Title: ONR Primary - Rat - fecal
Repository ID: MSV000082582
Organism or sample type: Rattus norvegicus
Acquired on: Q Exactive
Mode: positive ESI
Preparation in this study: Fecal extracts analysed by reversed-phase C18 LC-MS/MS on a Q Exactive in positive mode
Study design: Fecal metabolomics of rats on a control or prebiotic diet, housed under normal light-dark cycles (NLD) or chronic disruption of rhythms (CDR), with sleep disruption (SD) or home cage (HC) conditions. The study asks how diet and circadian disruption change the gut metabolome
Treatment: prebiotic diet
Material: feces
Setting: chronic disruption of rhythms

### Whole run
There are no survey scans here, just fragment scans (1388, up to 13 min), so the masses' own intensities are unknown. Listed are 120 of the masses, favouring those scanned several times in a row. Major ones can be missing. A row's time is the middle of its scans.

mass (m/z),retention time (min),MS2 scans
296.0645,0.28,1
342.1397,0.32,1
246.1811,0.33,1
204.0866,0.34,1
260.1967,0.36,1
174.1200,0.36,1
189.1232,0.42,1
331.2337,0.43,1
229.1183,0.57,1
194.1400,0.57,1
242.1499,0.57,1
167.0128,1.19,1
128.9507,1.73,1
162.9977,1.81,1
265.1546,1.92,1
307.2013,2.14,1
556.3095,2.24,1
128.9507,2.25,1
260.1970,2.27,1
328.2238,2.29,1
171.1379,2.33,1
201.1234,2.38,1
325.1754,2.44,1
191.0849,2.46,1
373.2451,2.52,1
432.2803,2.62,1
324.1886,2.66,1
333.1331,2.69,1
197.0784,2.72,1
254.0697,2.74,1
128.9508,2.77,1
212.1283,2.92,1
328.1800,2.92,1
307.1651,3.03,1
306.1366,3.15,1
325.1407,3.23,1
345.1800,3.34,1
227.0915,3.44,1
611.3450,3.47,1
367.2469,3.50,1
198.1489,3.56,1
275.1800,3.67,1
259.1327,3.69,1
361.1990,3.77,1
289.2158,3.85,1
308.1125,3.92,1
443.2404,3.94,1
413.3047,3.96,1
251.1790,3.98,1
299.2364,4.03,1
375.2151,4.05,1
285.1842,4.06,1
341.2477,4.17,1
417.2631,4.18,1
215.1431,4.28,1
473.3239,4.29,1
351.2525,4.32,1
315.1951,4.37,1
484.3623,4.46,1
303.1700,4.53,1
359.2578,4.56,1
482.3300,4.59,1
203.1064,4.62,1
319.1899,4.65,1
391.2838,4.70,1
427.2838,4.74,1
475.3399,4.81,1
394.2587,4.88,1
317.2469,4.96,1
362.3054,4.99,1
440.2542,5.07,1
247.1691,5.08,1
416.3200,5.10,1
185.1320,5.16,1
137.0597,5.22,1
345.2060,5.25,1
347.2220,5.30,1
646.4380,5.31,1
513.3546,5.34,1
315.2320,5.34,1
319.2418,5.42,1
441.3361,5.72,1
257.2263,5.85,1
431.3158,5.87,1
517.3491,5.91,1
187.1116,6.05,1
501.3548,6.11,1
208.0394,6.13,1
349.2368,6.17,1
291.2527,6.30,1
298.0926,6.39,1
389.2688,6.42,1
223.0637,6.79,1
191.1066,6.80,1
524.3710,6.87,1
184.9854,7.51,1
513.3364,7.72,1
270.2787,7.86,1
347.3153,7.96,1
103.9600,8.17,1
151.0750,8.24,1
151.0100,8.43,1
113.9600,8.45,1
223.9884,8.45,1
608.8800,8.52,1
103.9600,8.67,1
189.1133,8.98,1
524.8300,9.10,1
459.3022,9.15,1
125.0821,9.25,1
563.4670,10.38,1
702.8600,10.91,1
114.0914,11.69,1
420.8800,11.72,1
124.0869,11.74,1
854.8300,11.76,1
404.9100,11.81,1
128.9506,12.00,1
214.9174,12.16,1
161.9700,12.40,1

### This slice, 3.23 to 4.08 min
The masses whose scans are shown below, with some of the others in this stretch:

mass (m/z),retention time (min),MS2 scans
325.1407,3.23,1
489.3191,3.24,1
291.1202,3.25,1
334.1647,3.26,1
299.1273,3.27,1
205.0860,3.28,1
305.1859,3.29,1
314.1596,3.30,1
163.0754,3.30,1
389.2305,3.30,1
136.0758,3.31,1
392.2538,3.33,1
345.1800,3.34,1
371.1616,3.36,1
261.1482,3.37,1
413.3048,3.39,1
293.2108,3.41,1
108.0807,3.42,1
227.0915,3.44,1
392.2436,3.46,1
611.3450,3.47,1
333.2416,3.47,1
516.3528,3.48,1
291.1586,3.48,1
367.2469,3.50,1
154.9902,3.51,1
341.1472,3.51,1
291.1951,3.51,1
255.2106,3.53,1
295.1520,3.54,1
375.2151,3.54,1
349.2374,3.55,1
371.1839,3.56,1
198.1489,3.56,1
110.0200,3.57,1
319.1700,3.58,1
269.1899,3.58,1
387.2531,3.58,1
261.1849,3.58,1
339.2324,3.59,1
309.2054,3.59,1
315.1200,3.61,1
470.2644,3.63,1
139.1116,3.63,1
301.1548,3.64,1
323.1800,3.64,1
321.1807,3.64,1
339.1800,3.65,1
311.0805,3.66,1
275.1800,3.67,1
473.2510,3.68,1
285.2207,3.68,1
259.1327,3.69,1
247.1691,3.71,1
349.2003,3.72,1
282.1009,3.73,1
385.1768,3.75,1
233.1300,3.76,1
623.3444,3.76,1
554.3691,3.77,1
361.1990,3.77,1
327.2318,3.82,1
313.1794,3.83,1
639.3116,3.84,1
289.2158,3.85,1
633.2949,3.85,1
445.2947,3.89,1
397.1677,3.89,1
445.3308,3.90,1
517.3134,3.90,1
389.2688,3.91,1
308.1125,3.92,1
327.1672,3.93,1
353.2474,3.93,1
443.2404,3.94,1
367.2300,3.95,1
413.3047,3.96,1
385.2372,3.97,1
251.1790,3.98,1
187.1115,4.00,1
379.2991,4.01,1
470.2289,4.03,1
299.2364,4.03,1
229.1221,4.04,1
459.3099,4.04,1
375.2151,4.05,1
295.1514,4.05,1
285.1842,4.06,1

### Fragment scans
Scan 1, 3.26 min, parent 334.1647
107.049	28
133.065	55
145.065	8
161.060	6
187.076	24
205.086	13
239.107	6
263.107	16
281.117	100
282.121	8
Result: Likely formula C18H20O5 ([M+NH4]+, ion C18H24NO5+).
Peak assignments:
  281.117 C18H17O3+ (2 H2O + NH3 lost)
  263.107 C18H15O2+
  239.107 C16H15O2+
  205.086 C12H13O3+
  187.076 C12H11O2+
  161.060 C10H9O2+
  145.065 C10H9O+
  133.065 C9H9O+
  107.049 C7H7O+

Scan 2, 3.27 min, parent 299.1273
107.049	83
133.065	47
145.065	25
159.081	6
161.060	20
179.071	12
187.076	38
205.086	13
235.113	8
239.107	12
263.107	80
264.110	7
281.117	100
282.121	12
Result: Appears at about the same time as scan 1, and the two masses fit one molecule, C18H20O5, as [M+NH4]+ there and [M+H-H2O]+ here. From this scan alone: Putatively Enterolactone (C18H18O4, [M+H]+): O=C1OCC(Cc2cccc(O)c2)C1Cc1cccc(O)c1.
Peak assignments:
  281.117 C18H17O3+ (H2O lost)
  263.107 C18H15O2+ (2 H2O lost)
  239.107 C16H15O2+ (C2H4O2 lost)
  235.113 C17H15O+ (CH2O2 + H2O lost)
  205.086 C12H13O3+ (C6H6O lost)
  187.076 C12H11O2+
  179.071 C10H11O3+
  161.060 C10H9O2+
  159.081 C11H11O+
  145.065 C10H9O+
  133.065 C9H9O+
  107.049 C7H7O+ (*Cc1cccc(O)c1)

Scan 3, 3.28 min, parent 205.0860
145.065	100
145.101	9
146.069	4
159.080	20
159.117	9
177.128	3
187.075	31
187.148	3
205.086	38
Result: Ion formula C12H13O3+; adduct and structure open.
Peak assignments:
  205.086 C12H13O3+ (precursor)
  187.075 C12H11O2+ (H2O lost)
  159.080 C11H11O+ (CH2O2 lost)
  145.065 C10H9O+ (C2H4O2 lost)

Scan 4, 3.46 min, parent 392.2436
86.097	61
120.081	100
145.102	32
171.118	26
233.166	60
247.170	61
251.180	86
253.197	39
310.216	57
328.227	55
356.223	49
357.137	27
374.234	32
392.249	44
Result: Likely formula C22H33NO5 ([M+H]+, ion C22H34NO5+). This scan alone may not settle the call.
Peak assignments:
  374.234 C22H32NO4+ (H2O lost)
  356.223 C22H30NO3+ (2 H2O lost)
  328.227 C21H30NO2+ (CH2O2 + H2O lost)
  310.216 C21H28NO+
  253.197 C19H25+
  251.180 C19H23+
  247.170 C16H23O2+
  171.118 C13H15+
  145.102 C11H13+
  120.081 C8H10N+
  86.097 C5H12N+

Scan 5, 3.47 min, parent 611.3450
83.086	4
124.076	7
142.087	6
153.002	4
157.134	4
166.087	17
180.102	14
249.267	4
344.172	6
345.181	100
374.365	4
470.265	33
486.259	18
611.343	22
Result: Likely formula C33H46N4O7 ([M+H]+, ion C33H47N4O7+). Likely class: Tetrapyrroles and derivatives.
Chance of each structure for C33H46N4O7 [M+H]+:
  0.09 CCC1C(C=C2NC(Cc3[nH]c(CC4NC(=O)C(C(C)O)=C4C)c(C)c3CCC(=O)O)=C(CCC(=O)O)C2C)NC(=O)C1C
  0.07 CCC1C(CC2=NC(Cc3[nH]c(CC4NC(=O)C(CCO)=C4C)c(C)c3CCC(=O)O)C(CCC(=O)O)=C2C)NC(=O)C1C (in silico)
  0.04 CCC1=C(C)C(Cc2[nH]c(Cc3[nH]c(CC4NC(=O)C(C)C4CCO)c(C)c3CCC(=O)O)c(CCC(=O)O)c2C)NC1=O (in silico)
  0.80 none of these
Peak assignments:
  611.343 C33H47N4O7+ (precursor)
  486.259 C26H36N3O6+
  470.265 C26H36N3O5+
  345.181 C19H25N2O4+
  344.172 C16H26NO7+
  180.102 C10H14NO2+
  166.087 C9H12NO2+
  157.134 C8H17N2O+
  142.087 C7H12NO2+
  124.076 C7H10NO+
  83.086 C6H11+

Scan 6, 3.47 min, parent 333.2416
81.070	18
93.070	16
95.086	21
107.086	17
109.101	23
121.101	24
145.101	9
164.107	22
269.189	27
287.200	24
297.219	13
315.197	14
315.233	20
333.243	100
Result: Likely formula C21H32O3 ([M+H]+, ion C21H33O3+).
Chance of each structure for C21H32O3 [M+H]+:
  0.08 Alfaxalone, CC(=O)C1CCC2C3CCC4CC(O)CCC4(C)C3C(=O)CC12C
  0.04 oxymetholone, CC12CC(=CO)C(=O)CC1CCC1C2CCC2(C)C1CCC2(C)O
  0.03 5beta-dihydrodeoxycorticosterone, CC12CCC(=O)CC1CCC1C2CCC2(C)C(C(=O)CO)CCC12
  0.85 none of these
Peak assignments:
  333.243 C21H33O3+ (precursor)
  315.233 C21H31O2+ (H2O lost)
  287.200 C19H27O2+ (C2H6O lost)
  145.101 C11H13+
  121.101 C9H13+
  109.101 C8H13+
  107.086 C8H11+
  95.086 C7H11+
  93.070 C7H9+
  81.070 C6H9+

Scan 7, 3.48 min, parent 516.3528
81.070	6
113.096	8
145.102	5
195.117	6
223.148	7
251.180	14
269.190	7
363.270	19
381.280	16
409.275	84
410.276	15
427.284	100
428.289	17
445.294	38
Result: Likely formula C27H46O8 ([M+NH4]+, ion C27H50NO8+). Likely class: Steroids and steroid derivatives.
Peak assignments:
  445.294 C27H41O5+
  427.284 C27H39O4+
  381.280 C26H37O2+
  269.190 C19H25O+
  251.180 C19H23+
  223.148 C17H19+
  195.117 C15H15+
  145.102 C11H13+
  113.096 C7H13O+
  81.070 C6H9+

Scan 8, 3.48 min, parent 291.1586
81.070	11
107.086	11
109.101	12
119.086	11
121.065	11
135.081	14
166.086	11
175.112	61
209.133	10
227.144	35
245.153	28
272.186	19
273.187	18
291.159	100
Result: Tentative composition C17H23O4+.
Peak assignments:
  291.159 C17H23O4+ (precursor)
  245.153 C16H21O2+ (CH2O2 lost)
  227.144 C16H19O+ (CH2O2 + H2O lost)
  209.133 C16H17+
  175.112 C12H15O+
  135.081 C9H11O+
  121.065 C8H9O+
  119.086 C9H11+
  109.101 C8H13+
  107.086 C8H11+
  81.070 C6H9+

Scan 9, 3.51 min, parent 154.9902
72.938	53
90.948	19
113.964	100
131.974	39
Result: Likely inorganic or metal-containing ion.

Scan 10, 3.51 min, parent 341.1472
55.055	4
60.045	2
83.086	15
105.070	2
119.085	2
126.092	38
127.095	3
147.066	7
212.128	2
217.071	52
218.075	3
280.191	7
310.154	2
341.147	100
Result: Tentative composition C17H22N2NaO4+. This scan alone may not settle the call.
Peak assignments:
  341.147 C17H22N2NaO4+ (precursor)
  217.071 C10H12NNaO3+•
  147.066 C6H11O4+
  126.092 C7H12NO+
  119.085 C9H11+
  105.070 C8H9+
  83.086 C6H11+
  60.045 C2H6NO+
  55.055 C4H7+

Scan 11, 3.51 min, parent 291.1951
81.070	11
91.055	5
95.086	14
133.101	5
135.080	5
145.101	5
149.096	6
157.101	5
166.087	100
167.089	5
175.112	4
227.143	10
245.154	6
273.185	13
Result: Tentative composition C18H27O3+.

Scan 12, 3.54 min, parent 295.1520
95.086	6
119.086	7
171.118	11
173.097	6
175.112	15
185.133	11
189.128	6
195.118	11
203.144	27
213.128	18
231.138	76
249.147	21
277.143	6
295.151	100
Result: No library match. Ranked ion formulas (unconfirmed): C14H22F3O3+ 0.21. Losses from the precursor: CH2O2 to 249.147. Small ions: 171.118 C13H15+, 119.086 C9H11+, 95.086 C7H11+.

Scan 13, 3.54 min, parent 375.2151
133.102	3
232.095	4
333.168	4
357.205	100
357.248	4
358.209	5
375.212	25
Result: [M+Na]+ of C20H32O5; a weak lead is Prostaglandin E2, CCCCCC(O)C=CC1C(O)CC(=O)C1CC=CCCCC(=O)O or something close to it.
Chance of each structure for C20H32O5 [M+Na]+:
  0.34 Prostaglandin E2, CCCCCC(O)C=CC1C(O)CC(=O)C1CC=CCCCC(=O)O
  0.27 PGI2, CCCCCC(O)C=CC1C(O)CC2OC(=CCCCC(=O)O)CC21
  0.08 Prostaglandin H2, CCCCCC(O)C=CC1C2CC(OO2)C1CC=CCCCC(=O)O
  0.31 none of these
Peak assignments:
  375.212 C20H32NaO5+ (precursor)
  357.205 C20H30NaO4+ (H2O lost)
  333.168 C17H26NaO5+ (C3H6 lost)

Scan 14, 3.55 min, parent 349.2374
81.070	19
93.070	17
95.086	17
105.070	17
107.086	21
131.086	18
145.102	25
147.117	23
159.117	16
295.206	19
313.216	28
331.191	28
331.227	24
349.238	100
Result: Likely formula C21H32O4 ([M+H]+, ion C21H33O4+).
Chance of each structure for C21H32O4 [M+H]+:
  0.48 Alfadolone, CC12CC(=O)C3C(CCC4CC(O)CCC43C)C1CCC2C(=O)CO
  0.10 CC(=O)C1CCC2C3CCC4CC(O)C(O)CC4(C)C3C(=O)CC12C
  0.07 CC(=O)C1(O)CCC2C3CCC4CC(O)CCC4(C)C3C(=O)CC21C
  0.06 CC(O)C1CCC2C3=CC(=O)C4CC(O)C(O)CC4(C)C3CCC21C
  0.29 none of these
Peak assignments:
  349.238 C21H33O4+ (precursor)
  331.227 C21H31O3+ (H2O lost)
  313.216 C21H29O2+ (2 H2O lost)
  295.206 C21H27O+ (3 H2O lost)
  159.117 C12H15+
  147.117 C11H15+
  145.102 C11H13+
  131.086 C10H11+
  107.086 C8H11+
  105.070 C8H9+
  95.086 C7H11+
  93.070 C7H9+
  81.070 C6H9+

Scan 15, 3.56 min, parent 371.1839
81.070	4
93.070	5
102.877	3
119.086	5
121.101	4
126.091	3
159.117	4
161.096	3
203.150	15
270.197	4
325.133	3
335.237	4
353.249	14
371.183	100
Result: Tentative composition C20H28NaO5+. This scan alone may not settle the call.

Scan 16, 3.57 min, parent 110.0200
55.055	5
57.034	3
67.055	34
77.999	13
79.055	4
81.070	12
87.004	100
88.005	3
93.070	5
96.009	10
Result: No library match. Formula: undetermined.

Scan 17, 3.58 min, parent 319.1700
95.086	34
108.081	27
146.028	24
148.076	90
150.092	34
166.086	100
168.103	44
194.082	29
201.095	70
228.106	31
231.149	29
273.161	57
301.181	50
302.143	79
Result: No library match. Formula: undetermined. Small ions: 108.081 C7H10N+, 95.086 C7H11+.

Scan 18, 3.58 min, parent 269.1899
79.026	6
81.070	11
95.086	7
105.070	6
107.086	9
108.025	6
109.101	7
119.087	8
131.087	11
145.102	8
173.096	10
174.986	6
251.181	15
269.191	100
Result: Tentative composition C19H25O+.
Chance of each structure for C19H24O [M+H]+:
  0.10 C=C1CCC2C3CCC4=CC(=O)CCC4=C3CCC12C
  0.03 CC12CCCC1C1CCC3C=CC(=O)C=C3C=C1CC2
  0.87 none of these
Peak assignments:
  269.191 C19H25O+ (precursor)
  173.096 C12H13O+ (C7H12 lost)
  145.102 C11H13+
  131.087 C10H11+
  119.087 C9H11+
  109.101 C8H13+
  107.086 C8H11+
  105.070 C8H9+
  95.086 C7H11+
  81.070 C6H9+

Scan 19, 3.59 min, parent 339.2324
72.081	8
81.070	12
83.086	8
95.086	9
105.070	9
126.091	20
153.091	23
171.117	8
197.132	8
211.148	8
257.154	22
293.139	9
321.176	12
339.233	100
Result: Tentative composition C23H31O2+. This scan alone may not settle the call.
Peak assignments:
  339.233 C23H31O2+ (precursor)
  257.154 C17H21O2+ (C6H10 lost)
  211.148 C16H19+
  197.132 C15H17+
  171.117 C13H15+
  153.091 C9H13O2+
  105.070 C8H9+
  95.086 C7H11+
  83.086 C6H11+
  81.070 C6H9+

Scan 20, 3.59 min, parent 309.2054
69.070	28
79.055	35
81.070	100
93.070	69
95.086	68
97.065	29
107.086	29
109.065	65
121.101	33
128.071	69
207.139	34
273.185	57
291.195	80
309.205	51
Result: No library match. Formula: undetermined. Losses from the precursor: H2O to 291.195, 2 H2O to 273.185. Small ions: 121.101 C9H13+, 109.065 C7H9O+, 107.086 C8H11+, 97.065 C6H9O+, 95.086 C7H11+, 93.070 C7H9+, 81.070 C6H9+, 79.055 C6H7+, 69.070 C5H9+.

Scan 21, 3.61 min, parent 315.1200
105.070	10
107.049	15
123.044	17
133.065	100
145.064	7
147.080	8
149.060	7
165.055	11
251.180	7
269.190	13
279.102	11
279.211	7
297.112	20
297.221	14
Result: Tentative composition C16H20NaO5+. Another ion of the same compound would help confirm this.
Peak assignments:
  165.055 C9H9O3+
  149.060 C9H9O2+
  147.080 C10H11O+
  145.064 C10H9O+
  133.065 C9H9O+
  123.044 C7H7O2+
  107.049 C7H7O+
  105.070 C8H9+

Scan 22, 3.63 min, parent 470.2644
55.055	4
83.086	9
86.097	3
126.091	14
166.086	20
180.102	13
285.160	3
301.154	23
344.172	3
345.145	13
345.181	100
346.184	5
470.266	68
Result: Tentative composition C26H36N3O5+. May be an in-source fragment.
Peak assignments:
  470.266 C26H36N3O5+ (precursor)
  345.181 C19H25N2O4+
  345.145 C18H21N2O5+
  301.154 C17H21N2O3+
  180.102 C10H14NO2+
  166.086 C9H12NO2+
  126.091 C7H12NO+
  83.086 C6H11+

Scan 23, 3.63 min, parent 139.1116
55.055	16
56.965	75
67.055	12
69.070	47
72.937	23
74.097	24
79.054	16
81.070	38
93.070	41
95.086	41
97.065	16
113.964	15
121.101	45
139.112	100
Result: Ion formula C9H15O+; adduct and structure open.
Chance of each structure:
  0.10 Trans,cis-2,6-Nonadienal, CCC=CCCC=CC=O as [M+H]+
  0.05 4-Hydroxynonenal, CCCCCC(O)C=CC=O as [M+H-H2O]+
  0.03 2-prop-2-enylcyclohexan-1-one, C=CCC1CCCCC1=O as [M+H]+
  0.82 none of these
Peak assignments:
  139.112 C9H15O+ (precursor)
  121.101 C9H13+ (H2O lost)
  97.065 C6H9O+ (C3H6 lost)
  95.086 C7H11+ (C2H4O lost)
  93.070 C7H9+ (C2H6O lost)
  81.070 C6H9+ (C3H6O lost)
  79.054 C6H7+ (C3H8O lost)
  69.070 C5H9+ (C4H6O lost)
  67.055 C5H7+ (C4H8O lost)
  55.055 C4H7+ (C5H8O lost)

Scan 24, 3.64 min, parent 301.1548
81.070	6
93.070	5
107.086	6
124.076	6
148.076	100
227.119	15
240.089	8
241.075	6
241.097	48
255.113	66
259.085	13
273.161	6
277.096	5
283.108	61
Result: Ion formula C17H21N2O3+; adduct and structure open. This scan alone may not settle the call.
Peak assignments:
  273.161 C16H21N2O2+ (CO lost)
  255.113 C15H15N2O2+ (C2H6O lost)
  241.097 C14H13N2O2+ (C3H8O lost)
  227.119 C14H15N2O+ (C3H6O2 lost)
  148.076 C9H10NO+
  124.076 C7H10NO+
  107.086 C8H11+
  93.070 C7H9+
  81.070 C6H9+

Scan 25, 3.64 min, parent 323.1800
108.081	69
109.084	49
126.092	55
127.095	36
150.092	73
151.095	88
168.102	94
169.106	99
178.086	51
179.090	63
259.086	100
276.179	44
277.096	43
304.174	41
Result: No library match. Formula: undetermined. Small ions: 150.092 C9H12NO+, 126.092 C7H12NO+, 108.081 C7H10N+.

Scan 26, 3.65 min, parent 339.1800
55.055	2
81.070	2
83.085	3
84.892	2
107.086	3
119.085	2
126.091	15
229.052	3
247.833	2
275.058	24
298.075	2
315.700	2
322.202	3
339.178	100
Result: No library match. Formula: undetermined. Small ions: 126.091 C7H12NO+, 119.085 C9H11+, 107.086 C8H11+, 83.085 C6H11+, 81.070 C6H9+, 55.055 C4H7+.

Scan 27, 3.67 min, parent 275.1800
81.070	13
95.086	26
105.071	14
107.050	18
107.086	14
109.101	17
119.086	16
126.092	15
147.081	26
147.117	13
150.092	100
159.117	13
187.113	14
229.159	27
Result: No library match. Formula: undetermined. Small ions: 126.092 C7H12NO+, 119.086 C9H11+, 109.101 C8H13+, 105.071 C8H9+, 95.086 C7H11+, 81.070 C6H9+.

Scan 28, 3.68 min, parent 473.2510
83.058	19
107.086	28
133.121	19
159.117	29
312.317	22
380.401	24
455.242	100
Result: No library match. Formula: undetermined. Losses from the precursor: H2O to 455.242. Small ions: 159.117 C12H15+, 107.086 C8H11+.

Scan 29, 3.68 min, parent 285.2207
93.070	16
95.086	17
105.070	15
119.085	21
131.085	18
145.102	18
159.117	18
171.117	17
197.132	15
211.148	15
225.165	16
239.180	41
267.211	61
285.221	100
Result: Ion formula C20H29O+; adduct and structure open.
Peak assignments:
  285.221 C20H29O+ (precursor)
  267.211 C20H27+ (H2O lost)
  239.180 C18H23+ (C2H6O lost)
  225.165 C17H21+ (C3H8O lost)
  211.148 C16H19+ (C4H10O lost)
  197.132 C15H17+ (C5H12O lost)
  171.117 C13H15+
  159.117 C12H15+
  145.102 C11H13+
  131.085 C10H11+
  119.085 C9H11+
  105.070 C8H9+
  95.086 C7H11+
  93.070 C7H9+

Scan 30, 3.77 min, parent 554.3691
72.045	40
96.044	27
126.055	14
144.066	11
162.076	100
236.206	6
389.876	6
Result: Likely formula C30H51NO8 ([M+H]+, ion C30H52NO8+). Likely class: Steroids and steroid derivatives.
Peak assignments:
  162.076 C6H12NO4+
  144.066 C6H10NO3+
  126.055 C6H8NO2+
  96.044 C5H6NO+
  72.045 C3H6NO+

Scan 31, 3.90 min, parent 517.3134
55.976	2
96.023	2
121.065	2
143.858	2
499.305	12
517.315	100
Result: Ion formula C28H46NaO7+; adduct and structure open.
Chance of each structure for C28H46O7 [M+Na]+:
  0.07 makisterone B, CC(CO)C(C)CC(O)C(C)(O)C1CCC2(O)C3=CC(=O)C4CC(O)C(O)CC4(C)C3CCC12C
  0.04 COC1CC2C(=O)C=C3C(CCC4(C)C(C(C)(O)C(O)CCC(C)(C)O)CCC34O)C2(C)CC1O
  0.03 CC(CC(C)(C)O)C(O)C(C)(O)C1CCC2(O)C3=CC(=O)C4CC(O)C(O)CC4(C)C3CCC12C
  0.86 none of these
Peak assignments:
  517.315 C28H46NaO7+ (precursor)
  499.305 C28H44NaO6+ (H2O lost)
  121.065 C8H9O+

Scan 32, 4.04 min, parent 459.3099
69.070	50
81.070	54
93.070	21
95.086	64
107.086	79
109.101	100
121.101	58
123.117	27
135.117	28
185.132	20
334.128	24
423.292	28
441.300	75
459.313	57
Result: Ion formula C28H43O5+; adduct and structure open.
Peak assignments:
  459.313 C28H43O5+ (precursor)
  441.300 C28H41O4+ (H2O lost)
  185.132 C14H17+
  135.117 C10H15+
  123.117 C9H15+
  121.101 C9H13+
  109.101 C8H13+
  107.086 C8H11+
  95.086 C7H11+
  93.070 C7H9+
  81.070 C6H9+
  69.070 C5H9+

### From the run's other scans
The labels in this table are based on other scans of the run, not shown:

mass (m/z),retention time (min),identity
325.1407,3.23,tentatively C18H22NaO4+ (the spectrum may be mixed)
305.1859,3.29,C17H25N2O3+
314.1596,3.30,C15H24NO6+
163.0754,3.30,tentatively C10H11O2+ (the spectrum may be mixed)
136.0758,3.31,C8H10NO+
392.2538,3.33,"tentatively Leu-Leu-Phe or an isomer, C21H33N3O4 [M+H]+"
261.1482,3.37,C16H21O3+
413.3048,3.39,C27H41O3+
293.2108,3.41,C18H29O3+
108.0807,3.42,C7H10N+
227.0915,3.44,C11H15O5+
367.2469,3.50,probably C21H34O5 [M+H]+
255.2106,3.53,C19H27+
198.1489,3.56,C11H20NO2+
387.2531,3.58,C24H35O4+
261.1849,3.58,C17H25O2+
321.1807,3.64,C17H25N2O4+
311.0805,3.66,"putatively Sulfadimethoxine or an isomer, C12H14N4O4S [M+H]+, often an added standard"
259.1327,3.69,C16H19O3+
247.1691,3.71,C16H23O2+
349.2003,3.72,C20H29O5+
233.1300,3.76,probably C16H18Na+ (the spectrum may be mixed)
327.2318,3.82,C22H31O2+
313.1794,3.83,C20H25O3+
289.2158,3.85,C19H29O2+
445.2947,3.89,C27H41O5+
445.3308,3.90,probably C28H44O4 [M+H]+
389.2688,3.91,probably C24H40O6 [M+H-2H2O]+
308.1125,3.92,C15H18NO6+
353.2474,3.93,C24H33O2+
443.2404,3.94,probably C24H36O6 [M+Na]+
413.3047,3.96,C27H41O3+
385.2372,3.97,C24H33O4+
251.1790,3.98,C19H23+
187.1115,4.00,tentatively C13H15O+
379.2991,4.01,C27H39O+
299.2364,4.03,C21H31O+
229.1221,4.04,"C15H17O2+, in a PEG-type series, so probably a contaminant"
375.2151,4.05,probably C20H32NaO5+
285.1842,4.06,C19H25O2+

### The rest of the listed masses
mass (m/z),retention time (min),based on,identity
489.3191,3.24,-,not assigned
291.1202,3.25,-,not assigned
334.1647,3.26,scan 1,probably C18H20O5 [M+NH4]+
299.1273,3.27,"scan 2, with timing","putatively Enterolactone, C18H18O4 [M+H]+, though it may just be [M+H-H2O]+ of the molecule that gives 334.1647 (C18H20O5)"
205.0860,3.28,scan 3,C12H13O3+
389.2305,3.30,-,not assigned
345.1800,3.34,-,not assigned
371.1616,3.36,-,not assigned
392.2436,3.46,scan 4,probably C22H33NO5 [M+H]+
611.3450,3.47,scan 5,probably C33H46N4O7 [M+H]+
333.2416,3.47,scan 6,probably C21H32O3 [M+H]+
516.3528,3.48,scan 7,probably C27H46O8 [M+NH4]+
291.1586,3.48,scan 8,tentatively C17H23O4+
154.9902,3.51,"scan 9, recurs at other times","probably an inorganic or metal-containing ion (perhaps background, or a peak's tail)"
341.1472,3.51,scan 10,tentatively C17H22N2NaO4+
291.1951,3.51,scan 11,tentatively C18H27O3+
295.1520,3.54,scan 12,not assigned
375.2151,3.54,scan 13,"tentatively Prostaglandin E2 or an isomer, C20H32O5 [M+Na]+"
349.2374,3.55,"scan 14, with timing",probably [M+H-H2O]+ of the molecule that gives 367.2469 (C21H34O5)
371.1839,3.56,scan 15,tentatively C20H28NaO5+
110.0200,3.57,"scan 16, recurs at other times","not assigned (perhaps background, or a peak's tail)"
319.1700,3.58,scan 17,not assigned
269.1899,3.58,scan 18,tentatively C19H25O+
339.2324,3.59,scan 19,tentatively C23H31O2+
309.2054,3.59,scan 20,not assigned
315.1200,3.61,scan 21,tentatively C16H20NaO5+
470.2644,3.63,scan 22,tentatively C26H36N3O5+
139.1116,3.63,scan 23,C9H15O+
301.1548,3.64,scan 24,probably C17H21N2O3+
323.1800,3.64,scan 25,not assigned
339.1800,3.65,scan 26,not assigned
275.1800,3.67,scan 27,not assigned
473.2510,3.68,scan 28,not assigned
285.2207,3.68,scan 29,C20H29O+
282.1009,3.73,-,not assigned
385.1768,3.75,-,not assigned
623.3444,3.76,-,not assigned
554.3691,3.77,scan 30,probably C30H51NO8 [M+H]+
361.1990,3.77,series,"probably a PEG-type polymer or detergent, one of a series 44.026 Da apart in neutral mass"
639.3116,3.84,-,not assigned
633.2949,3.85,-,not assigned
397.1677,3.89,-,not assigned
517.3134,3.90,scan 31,C28H46NaO7+
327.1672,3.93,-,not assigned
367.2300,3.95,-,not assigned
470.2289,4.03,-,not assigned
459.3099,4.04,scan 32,C28H43O5+
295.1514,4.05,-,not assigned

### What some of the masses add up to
- At 3.50 min, 2 masses probably come from one molecule, C21H34O5: 367.2469 [M+H]+ and 349.2374 [M+H-H2O]+.